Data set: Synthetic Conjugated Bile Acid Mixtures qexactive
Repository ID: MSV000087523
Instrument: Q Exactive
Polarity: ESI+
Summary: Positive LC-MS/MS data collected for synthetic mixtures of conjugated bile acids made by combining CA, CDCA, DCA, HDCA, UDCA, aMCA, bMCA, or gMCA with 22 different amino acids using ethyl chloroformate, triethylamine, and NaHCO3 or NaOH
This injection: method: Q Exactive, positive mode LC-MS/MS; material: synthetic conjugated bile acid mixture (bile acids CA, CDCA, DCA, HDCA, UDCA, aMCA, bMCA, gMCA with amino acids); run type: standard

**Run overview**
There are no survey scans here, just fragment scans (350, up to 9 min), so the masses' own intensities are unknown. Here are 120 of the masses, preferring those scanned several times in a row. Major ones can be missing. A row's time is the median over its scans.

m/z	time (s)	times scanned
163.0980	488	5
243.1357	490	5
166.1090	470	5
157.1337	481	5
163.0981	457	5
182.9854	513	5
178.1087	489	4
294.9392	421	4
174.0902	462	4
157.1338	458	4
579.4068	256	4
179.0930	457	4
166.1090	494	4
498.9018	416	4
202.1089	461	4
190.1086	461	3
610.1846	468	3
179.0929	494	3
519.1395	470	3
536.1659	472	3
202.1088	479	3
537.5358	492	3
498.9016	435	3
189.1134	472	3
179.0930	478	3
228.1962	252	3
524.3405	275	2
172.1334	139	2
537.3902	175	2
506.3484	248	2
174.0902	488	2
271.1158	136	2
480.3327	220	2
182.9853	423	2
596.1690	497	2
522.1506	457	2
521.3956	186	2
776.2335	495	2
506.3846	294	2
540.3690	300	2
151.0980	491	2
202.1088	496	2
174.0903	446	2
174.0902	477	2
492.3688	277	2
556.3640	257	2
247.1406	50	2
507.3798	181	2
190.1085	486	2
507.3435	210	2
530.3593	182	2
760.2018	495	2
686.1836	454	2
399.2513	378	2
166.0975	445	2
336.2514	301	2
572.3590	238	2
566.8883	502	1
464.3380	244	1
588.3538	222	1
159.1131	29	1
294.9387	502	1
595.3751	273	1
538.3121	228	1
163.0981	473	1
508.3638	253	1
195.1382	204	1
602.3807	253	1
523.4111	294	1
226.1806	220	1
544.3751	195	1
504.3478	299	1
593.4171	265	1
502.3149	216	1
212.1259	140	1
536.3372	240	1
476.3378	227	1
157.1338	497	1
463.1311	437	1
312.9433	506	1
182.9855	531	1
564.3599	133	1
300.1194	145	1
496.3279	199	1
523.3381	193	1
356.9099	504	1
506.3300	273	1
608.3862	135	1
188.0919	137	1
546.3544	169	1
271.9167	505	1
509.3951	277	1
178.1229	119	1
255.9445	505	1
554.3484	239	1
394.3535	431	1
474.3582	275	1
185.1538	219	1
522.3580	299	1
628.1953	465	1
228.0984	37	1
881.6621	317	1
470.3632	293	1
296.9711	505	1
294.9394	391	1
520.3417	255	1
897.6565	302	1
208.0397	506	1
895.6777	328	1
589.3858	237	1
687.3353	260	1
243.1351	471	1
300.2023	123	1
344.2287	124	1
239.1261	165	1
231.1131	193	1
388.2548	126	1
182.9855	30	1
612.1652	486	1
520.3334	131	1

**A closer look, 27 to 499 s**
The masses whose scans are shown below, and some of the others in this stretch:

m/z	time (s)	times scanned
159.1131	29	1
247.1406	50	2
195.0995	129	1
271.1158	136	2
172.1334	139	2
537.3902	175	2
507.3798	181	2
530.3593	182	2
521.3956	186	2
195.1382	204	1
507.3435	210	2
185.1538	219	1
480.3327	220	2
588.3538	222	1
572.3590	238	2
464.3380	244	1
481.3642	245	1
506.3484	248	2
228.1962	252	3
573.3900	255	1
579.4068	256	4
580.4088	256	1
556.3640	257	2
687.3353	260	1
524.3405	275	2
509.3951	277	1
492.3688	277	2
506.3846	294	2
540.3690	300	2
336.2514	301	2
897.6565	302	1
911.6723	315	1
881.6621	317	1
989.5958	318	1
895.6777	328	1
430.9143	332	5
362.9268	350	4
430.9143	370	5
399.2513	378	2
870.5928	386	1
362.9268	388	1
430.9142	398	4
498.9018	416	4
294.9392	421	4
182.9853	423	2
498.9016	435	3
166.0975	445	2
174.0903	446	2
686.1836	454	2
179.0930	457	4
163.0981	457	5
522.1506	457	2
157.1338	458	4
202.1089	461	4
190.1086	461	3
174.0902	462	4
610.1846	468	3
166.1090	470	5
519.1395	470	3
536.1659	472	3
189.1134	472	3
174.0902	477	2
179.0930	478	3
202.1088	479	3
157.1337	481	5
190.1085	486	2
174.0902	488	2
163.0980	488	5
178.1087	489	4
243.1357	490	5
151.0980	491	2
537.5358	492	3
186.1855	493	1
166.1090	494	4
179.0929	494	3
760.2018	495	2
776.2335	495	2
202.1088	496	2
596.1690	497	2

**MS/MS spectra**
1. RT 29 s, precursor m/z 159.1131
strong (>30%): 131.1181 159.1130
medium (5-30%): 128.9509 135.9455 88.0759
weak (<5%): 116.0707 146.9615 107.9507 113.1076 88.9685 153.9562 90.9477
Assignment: C7H15N2O2+; most likely C7H14N2O2 as [M+H]+. No structure assigned. The call may need more than this one scan. Confidence 0.70.
Chance of each structure for C7H14N2O2 [M+H]+: 4-(2-hydroxyethyl)piperazine-1-carbaldehyde, O=CN1CCN(CCO)CC1: 52% | other: 48%
Peak assignments: 88.0759: C4H10NO+ | 116.0707: C5H10NO2+ | 131.1181: C6H15N2O+ | 159.1130: C7H15N2O2+ precursor

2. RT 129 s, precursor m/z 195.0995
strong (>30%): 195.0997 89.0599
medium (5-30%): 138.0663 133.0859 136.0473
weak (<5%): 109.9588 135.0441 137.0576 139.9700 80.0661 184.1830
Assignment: Tentative composition C9H16NaO3+. Another ion of the same compound would help confirm this. Confidence 0.54.
Peak assignments: 89.0599: C4H9O2+ | 133.0859: C6H13O3+ | 137.0576: C6H10NaO2+ | 195.0997: C9H16NaO3+ precursor

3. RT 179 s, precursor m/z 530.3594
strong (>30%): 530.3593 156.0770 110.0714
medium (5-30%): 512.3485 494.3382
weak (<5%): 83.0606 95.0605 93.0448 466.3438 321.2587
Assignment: [M+H]+ of C30H47N3O5; probably His-CDCA, CC(CCC(=O)NC(Cc1cnc[nH]1)C(=O)O)C1CCC2C3C(O)CC4CC(O)CCC4(C)C3CCC12C or a near isomer. Confidence 0.83.
Peak assignments: 110.0714: C5H8N3+ | 156.0770: C6H10N3O2+ | 494.3382: C30H44N3O3+ | 512.3485: C30H46N3O4+ | 530.3593: C30H48N3O5+ precursor

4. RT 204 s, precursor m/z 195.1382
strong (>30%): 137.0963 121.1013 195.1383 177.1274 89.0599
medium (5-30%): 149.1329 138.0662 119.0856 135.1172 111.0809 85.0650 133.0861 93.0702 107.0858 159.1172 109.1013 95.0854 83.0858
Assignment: C12H19O2+; most likely C12H18O2 as [M+H]+. No structure assigned. Confidence 0.85.
Peak assignments: 83.0858: C6H11+ | 85.0650: C5H9O+ | 93.0702: C7H9+ | 95.0854: C7H11+ | 107.0858: C8H11+ | 109.1013: C8H13+ | 111.0809: C7H11O+ | 119.0856: C9H11+ | 121.1013: C9H13+ | 135.1172: C10H15+ | 137.0963: C9H13O+ | 149.1329: C11H17+ | 159.1172: C12H15+ | 177.1274: C12H17O+ | 195.1383: C12H19O2+ precursor

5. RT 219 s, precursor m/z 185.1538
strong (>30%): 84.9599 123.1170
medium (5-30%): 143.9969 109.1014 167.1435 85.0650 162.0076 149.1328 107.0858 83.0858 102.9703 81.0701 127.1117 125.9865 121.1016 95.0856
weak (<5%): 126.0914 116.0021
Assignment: C11H21O2+; most likely C11H20O2 as [M+H]+. No structure assigned. Confidence 0.96.
Chance of each structure for C11H20O2 [M+H]+: delta-Undecalactone, CCCCCCC1CCCC(=O)O1: 6% | 1-(2-hydroxy-2,6,6-trimethylcyclohexyl)ethanone, CC(=O)C1C(C)(C)CCCC1(C)O: 5% | other: 89%
Peak assignments: 81.0701: C6H9+ | 83.0858: C6H11+ | 85.0650: C5H9O+ | 95.0856: C7H11+ | 107.0858: C8H11+ | 109.1014: C8H13+ | 121.1016: C9H13+ | 123.1170: C9H15+ | 127.1117: C8H15O+ | 149.1328: C11H17+ | 167.1435: C11H19O+

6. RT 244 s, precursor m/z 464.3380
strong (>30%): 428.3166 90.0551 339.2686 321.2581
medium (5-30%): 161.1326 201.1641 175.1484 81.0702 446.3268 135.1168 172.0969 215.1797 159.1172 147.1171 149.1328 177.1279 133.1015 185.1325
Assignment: [M+H]+ of C27H45NO5; probably Ala-DCA, CC(NC(=O)CCC(C)C1CCC2C3CCC4CC(O)CCC4(C)C3CC(O)C12C)C(=O)O or a near isomer. Confidence 0.90.
Peak assignments: 81.0702: C6H9+ | 90.0551: C3H8NO2+ | 133.1015: C10H13+ | 135.1168: C10H15+ | 147.1171: C11H15+ | 149.1328: C11H17+ | 159.1172: C12H15+ | 161.1326: C12H17+ | 172.0969: C8H14NO3+ | 175.1484: C13H19+ | 177.1279: C12H17O+ | 185.1325: C14H17+ | 201.1641: C15H21+ | 215.1797: C16H23+ | 321.2581: C24H33+ | 339.2686: C24H35O+ | 428.3166: C27H42NO3+ | 446.3268: C27H44NO4+

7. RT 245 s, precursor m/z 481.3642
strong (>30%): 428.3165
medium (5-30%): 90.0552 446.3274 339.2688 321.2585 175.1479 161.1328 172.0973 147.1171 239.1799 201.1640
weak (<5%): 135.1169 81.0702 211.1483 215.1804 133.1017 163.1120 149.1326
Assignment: Appears at about the same time as scan 6, and together they fit one molecule, C27H45NO5, as [M+H]+ there and [M+NH4]+ here. Without that clue: [M+NH4]+ of C27H45NO5; probably Alanine conjugated chenodeoxycholic acid, CC(NC(=O)CCC(C)C1CCC2C3C(O)CC4CC(O)CCC4(C)C3CCC12C)C(=O)O or a near isomer. Confidence 0.72.
Chance of each structure for C27H45NO5 [M+NH4]+: Alanine conjugated chenodeoxycholic acid, CC(NC(=O)CCC(C)C1CCC2C3C(O)CC4CC(O)CCC4(C)C3CCC12C)C(=O)O: 29% | Ala-HDCA, CC(NC(=O)CCC(C)C1CCC2C3CC(O)C4CC(O)CCC4(C)C3CCC12C)C(=O)O (in silico): 13% | COC(=O)CNC(=O)CCC(C)C1CCC2C3C(O)CC4CC(O)CCC4(C)C3CCC12C: 6% | Sarcoursodeoxycholic acid, CC(CCC(=O)N(C)CC(=O)O)C1CCC2C3C(O)CC4CC(O)CCC4(C)C3CCC12C: 4% | other: 48%
Peak assignments: 81.0702: C6H9+ | 90.0552: C3H8NO2+ | 135.1169: C10H15+ | 147.1171: C11H15+ | 161.1328: C12H17+ | 172.0973: C8H14NO3+ | 175.1479: C13H19+ | 201.1640: C15H21+ | 239.1799: C18H23+ | 321.2585: C24H33+ | 339.2688: C24H35O+ | 428.3165: C27H42NO3+ | 446.3274: C27H44NO4+

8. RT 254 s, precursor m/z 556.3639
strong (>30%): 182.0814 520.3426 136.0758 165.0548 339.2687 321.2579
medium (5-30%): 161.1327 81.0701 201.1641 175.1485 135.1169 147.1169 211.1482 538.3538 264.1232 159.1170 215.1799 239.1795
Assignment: [M+H]+ of C33H49NO6: Tyr-DCA, CC(CCC(=O)NC(Cc1ccc(O)cc1)C(=O)O)C1CCC2C3CCC4CC(O)CCC4(C)C3CC(O)C12C, or an isomer much like it. Confidence 0.97.
Chance of each structure for C33H49NO6 [M+H]+: Tyr-DCA, CC(CCC(=O)NC(Cc1ccc(O)cc1)C(=O)O)C1CCC2C3CCC4CC(O)CCC4(C)C3CC(O)C12C: 25% | Tyr-CDCA, CC(CCC(=O)NC(Cc1ccc(O)cc1)C(=O)O)C1CCC2C3C(O)CC4CC(O)CCC4(C)C3CCC12C: 8% | other: 67%
Peak assignments: 81.0701: C6H9+ | 135.1169: C10H15+ | 136.0758: C8H10NO+ | 147.1169: C11H15+ | 159.1170: C12H15+ | 161.1327: C12H17+ | 165.0548: C9H9O3+ | 175.1485: C13H19+ | 182.0814: C9H12NO3+ | 201.1641: C15H21+ | 211.1482: C16H19+ | 215.1799: C16H23+ | 239.1795: C18H23+ | 264.1232: C14H18NO4+ | 321.2579: C24H33+ | 339.2687: C24H35O+ | 520.3426: C33H46NO4+ | 538.3538: C33H48NO5+

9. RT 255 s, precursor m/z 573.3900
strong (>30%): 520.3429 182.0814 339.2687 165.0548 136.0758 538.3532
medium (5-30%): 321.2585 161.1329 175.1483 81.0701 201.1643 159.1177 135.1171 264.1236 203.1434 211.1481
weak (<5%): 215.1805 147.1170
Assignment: Elutes with scan 8, and together they fit one molecule, C33H49NO6, as [M+H]+ there and [M+NH4]+ here. [M+NH4]+ of C33H49NO6; probably Tyr-DCA, CC(CCC(=O)NC(Cc1ccc(O)cc1)C(=O)O)C1CCC2C3CCC4CC(O)CCC4(C)C3CC(O)C12C or a near isomer. Confidence 0.86.
Peak assignments: 81.0701: C6H9+ | 135.1171: C10H15+ | 136.0758: C8H10NO+ | 147.1170: C11H15+ | 159.1177: C12H15+ | 161.1329: C12H17+ | 165.0548: C9H9O3+ | 175.1483: C13H19+ | 182.0814: C9H12NO3+ | 201.1643: C15H21+ | 203.1434: C14H19O+ | 211.1481: C16H19+ | 215.1805: C16H23+ | 264.1236: C14H18NO4+ | 321.2585: C24H33+ | 339.2687: C24H35O+ | 520.3429: C33H46NO4+ | 538.3532: C33H48NO5+

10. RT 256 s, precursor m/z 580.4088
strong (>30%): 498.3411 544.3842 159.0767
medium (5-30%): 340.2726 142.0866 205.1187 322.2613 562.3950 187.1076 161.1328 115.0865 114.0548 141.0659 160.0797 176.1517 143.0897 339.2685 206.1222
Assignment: Fragments with one fitting formula: 161.1328 C12H17+, 159.0767 C6H11N2O3+, 142.0866 C7H12NO2+, 141.0659 C6H9N2O2+, 115.0865 C5H11N2O+, 114.0548 C5H8NO2+. No formula scored well. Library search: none.

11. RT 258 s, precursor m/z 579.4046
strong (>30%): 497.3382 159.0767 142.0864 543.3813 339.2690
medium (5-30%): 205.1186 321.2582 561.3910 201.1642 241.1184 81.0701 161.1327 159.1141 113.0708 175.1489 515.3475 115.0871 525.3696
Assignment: Fragments with one fitting formula: 161.1327 C12H17+, 159.0767 C6H11N2O3+, 142.0864 C7H12NO2+, 115.0871 C5H11N2O+, 113.0708 C5H9N2O+, 81.0701 C6H9+. No formula scored well. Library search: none.

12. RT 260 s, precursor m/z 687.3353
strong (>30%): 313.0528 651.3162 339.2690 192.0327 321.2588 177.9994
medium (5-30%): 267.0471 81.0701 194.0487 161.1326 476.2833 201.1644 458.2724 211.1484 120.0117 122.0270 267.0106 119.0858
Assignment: Fragments with one fitting formula: 161.1326 C12H17+, 119.0858 C9H11+, 81.0701 C6H9+. No formula scored well. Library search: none.

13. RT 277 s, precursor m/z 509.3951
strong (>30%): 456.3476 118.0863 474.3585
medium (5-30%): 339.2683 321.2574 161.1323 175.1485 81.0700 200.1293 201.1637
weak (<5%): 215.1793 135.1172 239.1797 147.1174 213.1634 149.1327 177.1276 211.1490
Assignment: [M+NH4]+ of C29H49NO5; probably Val-UDCA, CC(C)C(NC(=O)CCC(C)C1CCC2C3C(O)CC4CC(O)CCC4(C)C3CCC12C)C(=O)O or a near isomer. Confidence 0.85.
Chance of each structure for C29H49NO5 [M+NH4]+: Val-UDCA, CC(C)C(NC(=O)CCC(C)C1CCC2C3C(O)CC4CC(O)CCC4(C)C3CCC12C)C(=O)O: 22% | Val-HDCA, CC(C)C(NC(=O)CCC(C)C1CCC2C3CC(O)C4CC(O)CCC4(C)C3CCC12C)C(=O)O (in silico): 8% | other: 70%
Peak assignments: 81.0700: C6H9+ | 118.0863: C5H12NO2+ | 135.1172: C10H15+ | 161.1323: C12H17+ | 175.1485: C13H19+ | 200.1293: C10H18NO3+ | 201.1637: C15H21+ | 215.1793: C16H23+ | 456.3476: C29H46NO3+ | 474.3585: C29H48NO4+

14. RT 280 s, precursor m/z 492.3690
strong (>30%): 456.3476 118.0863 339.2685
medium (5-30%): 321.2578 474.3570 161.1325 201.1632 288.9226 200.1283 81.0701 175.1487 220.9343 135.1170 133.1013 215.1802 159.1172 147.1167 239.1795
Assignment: Elutes with scan 13, and together they fit one molecule, C29H49NO5, as [M+NH4]+ there and [M+H]+ here. [M+H]+ of C29H49NO5: Val-UDCA, CC(C)C(NC(=O)CCC(C)C1CCC2C3C(O)CC4CC(O)CCC4(C)C3CCC12C)C(=O)O, or an isomer much like it. Confidence 0.93.
Peak assignments: 81.0701: C6H9+ | 118.0863: C5H12NO2+ | 133.1013: C10H13+ | 135.1170: C10H15+ | 147.1167: C11H15+ | 159.1172: C12H15+ | 161.1325: C12H17+ | 175.1487: C13H19+ | 200.1283: C10H18NO3+ | 201.1632: C15H21+ | 215.1802: C16H23+ | 239.1795: C18H23+ | 456.3476: C29H46NO3+ | 474.3570: C29H48NO4+

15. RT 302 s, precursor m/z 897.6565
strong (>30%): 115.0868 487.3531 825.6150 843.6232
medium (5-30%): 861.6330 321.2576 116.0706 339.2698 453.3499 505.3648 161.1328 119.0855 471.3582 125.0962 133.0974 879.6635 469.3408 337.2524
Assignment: Precursor loses 3 H2O to 843.6232. Fragments with one fitting formula: 161.1328 C12H17+, 133.0974 C5H13N2O2+, 125.0962 C8H13O+, 119.0855 C9H11+, 116.0706 C5H10NO2+, 115.0868 C5H11N2O+. No formula scored well. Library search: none.

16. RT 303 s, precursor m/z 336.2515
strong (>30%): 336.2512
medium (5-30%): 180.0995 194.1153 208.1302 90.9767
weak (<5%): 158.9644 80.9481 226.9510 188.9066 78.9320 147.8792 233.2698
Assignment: Ion formula C18H35NNaO3+; adduct and structure open. A better scan would help confirm this. Confidence 0.93.
Chance of each structure for C18H35NO3 [M+Na]+: 9-(nonanoylamino)nonanoic Acid, CCCCCCCCC(=O)NCCCCCCCCC(=O)O: 5% | N-palmitoylglycine, CCCCCCCCCCCCCCCC(=O)NCC(=O)O: 3% | GABA-C14:0, CCCCCCCCCCCCCC(=O)NCCCC(=O)O: 3% | other: 89%
Peak assignments: 180.0995: C8H15NNaO2+ | 194.1153: C9H17NNaO2+ | 208.1302: C10H19NNaO2+ | 336.2512: C18H35NNaO3+ precursor

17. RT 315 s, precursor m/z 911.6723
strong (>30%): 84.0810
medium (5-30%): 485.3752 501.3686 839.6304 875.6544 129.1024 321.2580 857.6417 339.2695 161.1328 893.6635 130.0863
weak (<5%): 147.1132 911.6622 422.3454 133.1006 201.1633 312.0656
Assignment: Fragments with one fitting formula: 161.1328 C12H17+, 130.0863 C6H12NO2+, 129.1024 C6H13N2O+, 84.0810 C5H10N+. Possible markers: 84.0810 (lysine or pipecolate immonium). No formula scored well. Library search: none.

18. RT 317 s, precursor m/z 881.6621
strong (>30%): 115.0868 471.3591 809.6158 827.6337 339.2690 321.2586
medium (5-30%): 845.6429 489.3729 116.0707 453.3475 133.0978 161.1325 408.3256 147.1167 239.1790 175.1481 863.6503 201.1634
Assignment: C53H89N2O8+; most likely C53H88N2O8 as [M+H]+. No structure assigned. Confidence 0.87. Likely class: Steroids and steroid derivatives.
Chance of each structure for C53H88N2O8 [M+H]+: CC(CCC(=O)NCCCC(NC(=O)CCC(C)C1CCC2C3CCC4CC(O)CCC4(C)C3CC(O)C12C)C(=O)O)C1CCC2C3CCC4CC(O)CCC4(C)C3CC(O)C12C (in silico): 14% | CC(CCC(=O)NCCCC(NC(=O)CCC(C)C1CCC2C3C(O)CC4CC(O)CCC4(C)C3CCC12C)C(=O)O)C1CCC2C3C(O)CC4CC(O)CCC4(C)C3CCC12C (in silico): 8% | other: 78%
Peak assignments: 115.0868: C5H11N2O+ | 116.0707: C5H10NO2+ | 133.0978: C5H13N2O2+ | 147.1167: C11H15+ | 161.1325: C12H17+ | 175.1481: C13H19+ | 201.1634: C15H21+ | 239.1790: C18H23+ | 321.2586: C24H33+ | 339.2690: C24H35O+ | 408.3256: C28H42NO+ | 453.3475: C29H45N2O2+ | 471.3591: C29H47N2O3+ | 489.3729: C34H49O2+ | 809.6158: C50H83NO7+• | 845.6429: C53H85N2O6+ | 863.6503: C53H87N2O7+

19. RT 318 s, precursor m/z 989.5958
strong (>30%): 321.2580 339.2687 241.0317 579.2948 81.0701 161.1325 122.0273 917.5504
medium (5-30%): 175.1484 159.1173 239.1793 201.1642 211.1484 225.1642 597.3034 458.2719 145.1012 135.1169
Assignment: Fragments with one fitting formula: 161.1325 C12H17+, 159.1173 C12H15+, 145.1012 C11H13+, 135.1169 C10H15+, 81.0701 C6H9+. No formula scored well. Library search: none.

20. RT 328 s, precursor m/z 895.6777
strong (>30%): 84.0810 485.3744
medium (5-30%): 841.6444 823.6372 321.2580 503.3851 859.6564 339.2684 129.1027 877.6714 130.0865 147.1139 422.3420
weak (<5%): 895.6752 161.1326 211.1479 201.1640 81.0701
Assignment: C54H91N2O8+; most likely C54H90N2O8 as [M+H]+. No structure assigned. Confidence 0.82.
Chance of each structure for C54H90N2O8 [M+H]+: CC(CCC(=O)NCCCCC(NC(=O)CCC(C)C1CCC2C3CCC4CC(O)CCC4(C)C3CC(O)C12C)C(=O)O)C1CCC2C3CCC4CC(O)CCC4(C)C3CC(O)C12C: 34% | other: 66%
Peak assignments: 84.0810: C5H10N+ | 129.1027: C6H13N2O+ | 130.0865: C6H12NO2+ | 147.1139: C6H15N2O2+ | 161.1326: C12H17+ | 211.1479: C16H19+ | 321.2580: C24H33+ | 339.2684: C24H35O+ | 422.3420: C29H44NO+ | 485.3744: C30H49N2O3+ | 503.3851: C30H51N2O4+ | 823.6372: C54H83N2O4+ | 859.6564: C54H87N2O6+ | 895.6752: C54H91N2O8+ precursor

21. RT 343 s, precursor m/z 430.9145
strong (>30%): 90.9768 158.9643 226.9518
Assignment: Likely salt cluster ion. Confidence 0.84.

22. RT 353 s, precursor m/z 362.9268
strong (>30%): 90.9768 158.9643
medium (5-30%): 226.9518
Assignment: Likely salt cluster ion. Confidence 0.80.

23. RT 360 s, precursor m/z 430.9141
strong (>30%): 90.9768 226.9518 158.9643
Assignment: Likely salt cluster ion. Confidence 0.84.

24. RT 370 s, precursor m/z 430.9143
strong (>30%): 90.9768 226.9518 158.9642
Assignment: Likely salt cluster ion. Confidence 0.84.

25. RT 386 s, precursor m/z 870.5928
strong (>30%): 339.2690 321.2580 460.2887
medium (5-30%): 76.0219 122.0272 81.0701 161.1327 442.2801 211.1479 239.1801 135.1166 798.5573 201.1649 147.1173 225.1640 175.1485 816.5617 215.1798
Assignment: Fragments with one fitting formula: 161.1327 C12H17+, 147.1173 C11H15+, 135.1166 C10H15+, 81.0701 C6H9+. No formula scored well. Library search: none.

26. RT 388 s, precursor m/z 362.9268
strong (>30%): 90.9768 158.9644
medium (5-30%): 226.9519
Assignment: Likely salt cluster ion. Confidence 0.94.

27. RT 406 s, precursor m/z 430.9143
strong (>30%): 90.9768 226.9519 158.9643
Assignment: Likely salt cluster ion. Confidence 0.84.

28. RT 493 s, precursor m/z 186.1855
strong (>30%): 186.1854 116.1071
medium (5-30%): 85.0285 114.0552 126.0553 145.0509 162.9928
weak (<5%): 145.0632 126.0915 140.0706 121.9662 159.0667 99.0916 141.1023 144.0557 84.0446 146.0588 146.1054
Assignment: C11H24NO+; most likely C11H23NO as [M+H]+. No structure assigned.

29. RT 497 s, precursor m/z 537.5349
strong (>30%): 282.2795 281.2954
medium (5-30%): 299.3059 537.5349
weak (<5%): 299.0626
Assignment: [M+H]+ of C34H68N2O2; probably N-[2-(hexadecanoylamino)ethyl]hexadecanamide, CCCCCCCCCCCCCCCC(=O)NCCNC(=O)CCCCCCCCCCCCCCC or a near isomer. Confidence 0.73.
Peak assignments: 281.2954: C18H37N2+ | 282.2795: C18H36NO+ | 299.3059: C18H39N2O+ | 537.5349: C34H69N2O2+ precursor

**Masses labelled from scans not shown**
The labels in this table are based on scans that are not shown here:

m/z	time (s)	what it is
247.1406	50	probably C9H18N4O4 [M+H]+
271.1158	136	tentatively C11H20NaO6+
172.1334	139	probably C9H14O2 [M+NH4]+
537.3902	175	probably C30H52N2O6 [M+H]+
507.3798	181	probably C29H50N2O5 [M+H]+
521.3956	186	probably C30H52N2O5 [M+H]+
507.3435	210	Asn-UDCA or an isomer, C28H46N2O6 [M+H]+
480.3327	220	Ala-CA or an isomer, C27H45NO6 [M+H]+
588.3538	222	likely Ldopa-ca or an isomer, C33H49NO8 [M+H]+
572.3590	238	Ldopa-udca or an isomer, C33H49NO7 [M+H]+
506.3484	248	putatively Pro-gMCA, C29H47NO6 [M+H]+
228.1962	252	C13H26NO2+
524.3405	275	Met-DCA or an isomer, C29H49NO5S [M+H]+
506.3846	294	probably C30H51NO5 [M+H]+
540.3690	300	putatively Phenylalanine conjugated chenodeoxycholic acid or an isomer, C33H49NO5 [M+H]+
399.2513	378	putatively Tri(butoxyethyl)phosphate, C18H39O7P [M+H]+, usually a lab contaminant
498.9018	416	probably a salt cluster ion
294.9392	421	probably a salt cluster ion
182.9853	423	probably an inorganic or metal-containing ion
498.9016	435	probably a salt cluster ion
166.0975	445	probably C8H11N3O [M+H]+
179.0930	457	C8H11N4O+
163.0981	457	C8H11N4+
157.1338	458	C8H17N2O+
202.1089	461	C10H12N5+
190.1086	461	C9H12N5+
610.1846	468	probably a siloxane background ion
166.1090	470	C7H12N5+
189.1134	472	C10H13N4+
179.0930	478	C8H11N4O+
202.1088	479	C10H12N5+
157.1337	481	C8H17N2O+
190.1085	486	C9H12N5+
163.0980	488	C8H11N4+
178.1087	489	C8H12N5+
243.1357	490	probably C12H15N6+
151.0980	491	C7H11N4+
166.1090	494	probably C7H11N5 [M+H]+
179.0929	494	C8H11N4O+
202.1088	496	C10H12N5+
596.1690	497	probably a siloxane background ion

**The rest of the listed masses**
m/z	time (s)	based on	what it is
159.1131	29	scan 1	probably C7H14N2O2 [M+H]+
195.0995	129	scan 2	tentatively C9H16NaO3+
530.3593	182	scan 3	likely His-CDCA or an isomer, C30H47N3O5 [M+H]+
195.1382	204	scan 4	probably C12H18O2 [M+H]+
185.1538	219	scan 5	probably C11H20O2 [M+H]+
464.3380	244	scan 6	likely Ala-DCA or an isomer, C27H45NO5 [M+H]+
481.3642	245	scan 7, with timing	likely Alanine conjugated chenodeoxycholic acid or an isomer, C27H45NO5 [M+NH4]+, though it may just be [M+NH4]+ of the molecule that gives 464.3380 (likely Ala-DCA or an isomer)
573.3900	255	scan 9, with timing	probably [M+NH4]+ of the molecule that gives 556.3640 (Tyr-DCA or an isomer)
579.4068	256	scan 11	unassigned
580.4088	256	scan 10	unassigned
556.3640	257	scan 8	Tyr-DCA or an isomer, C33H49NO6 [M+H]+
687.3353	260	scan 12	unassigned
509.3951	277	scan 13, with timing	probably [M+NH4]+ of the molecule that gives 492.3688 (Val-UDCA or an isomer)
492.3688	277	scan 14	Val-UDCA or an isomer, C29H49NO5 [M+H]+
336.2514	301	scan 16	probably C18H35NNaO3+
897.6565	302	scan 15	unassigned
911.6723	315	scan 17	unassigned
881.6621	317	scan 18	probably C53H88N2O8 [M+H]+
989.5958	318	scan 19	unassigned
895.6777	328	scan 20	probably C54H90N2O8 [M+H]+
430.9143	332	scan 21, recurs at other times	probably a salt cluster ion (perhaps background, or a peak's tail)
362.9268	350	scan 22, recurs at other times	probably a salt cluster ion (perhaps background, or a peak's tail)
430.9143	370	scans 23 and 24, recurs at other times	probably a salt cluster ion (perhaps background, or a peak's tail)
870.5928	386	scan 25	unassigned
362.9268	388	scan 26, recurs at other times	probably a salt cluster ion (perhaps background, or a peak's tail)
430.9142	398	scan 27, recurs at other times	probably a salt cluster ion (perhaps background, or a peak's tail)
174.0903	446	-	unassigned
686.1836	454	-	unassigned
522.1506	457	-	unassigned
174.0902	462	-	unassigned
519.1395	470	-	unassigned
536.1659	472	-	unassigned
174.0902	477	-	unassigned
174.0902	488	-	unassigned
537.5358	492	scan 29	likely N-[2-(hexadecanoylamino)ethyl]hexadecanamide or an isomer, C34H68N2O2 [M+H]+, usually a lab contaminant
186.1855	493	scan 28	probably C11H23NO [M+H]+
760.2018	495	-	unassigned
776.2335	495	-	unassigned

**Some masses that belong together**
- At 257 s, 2 masses probably come from one molecule, Tyr-DCA or an isomer (C33H49NO6): 556.3640 [M+H]+ and 573.3900 [M+NH4]+.
- At 277 s, 2 masses probably come from one molecule, Val-UDCA or an isomer (C29H49NO5): 492.3688 [M+H]+ and 509.3951 [M+NH4]+.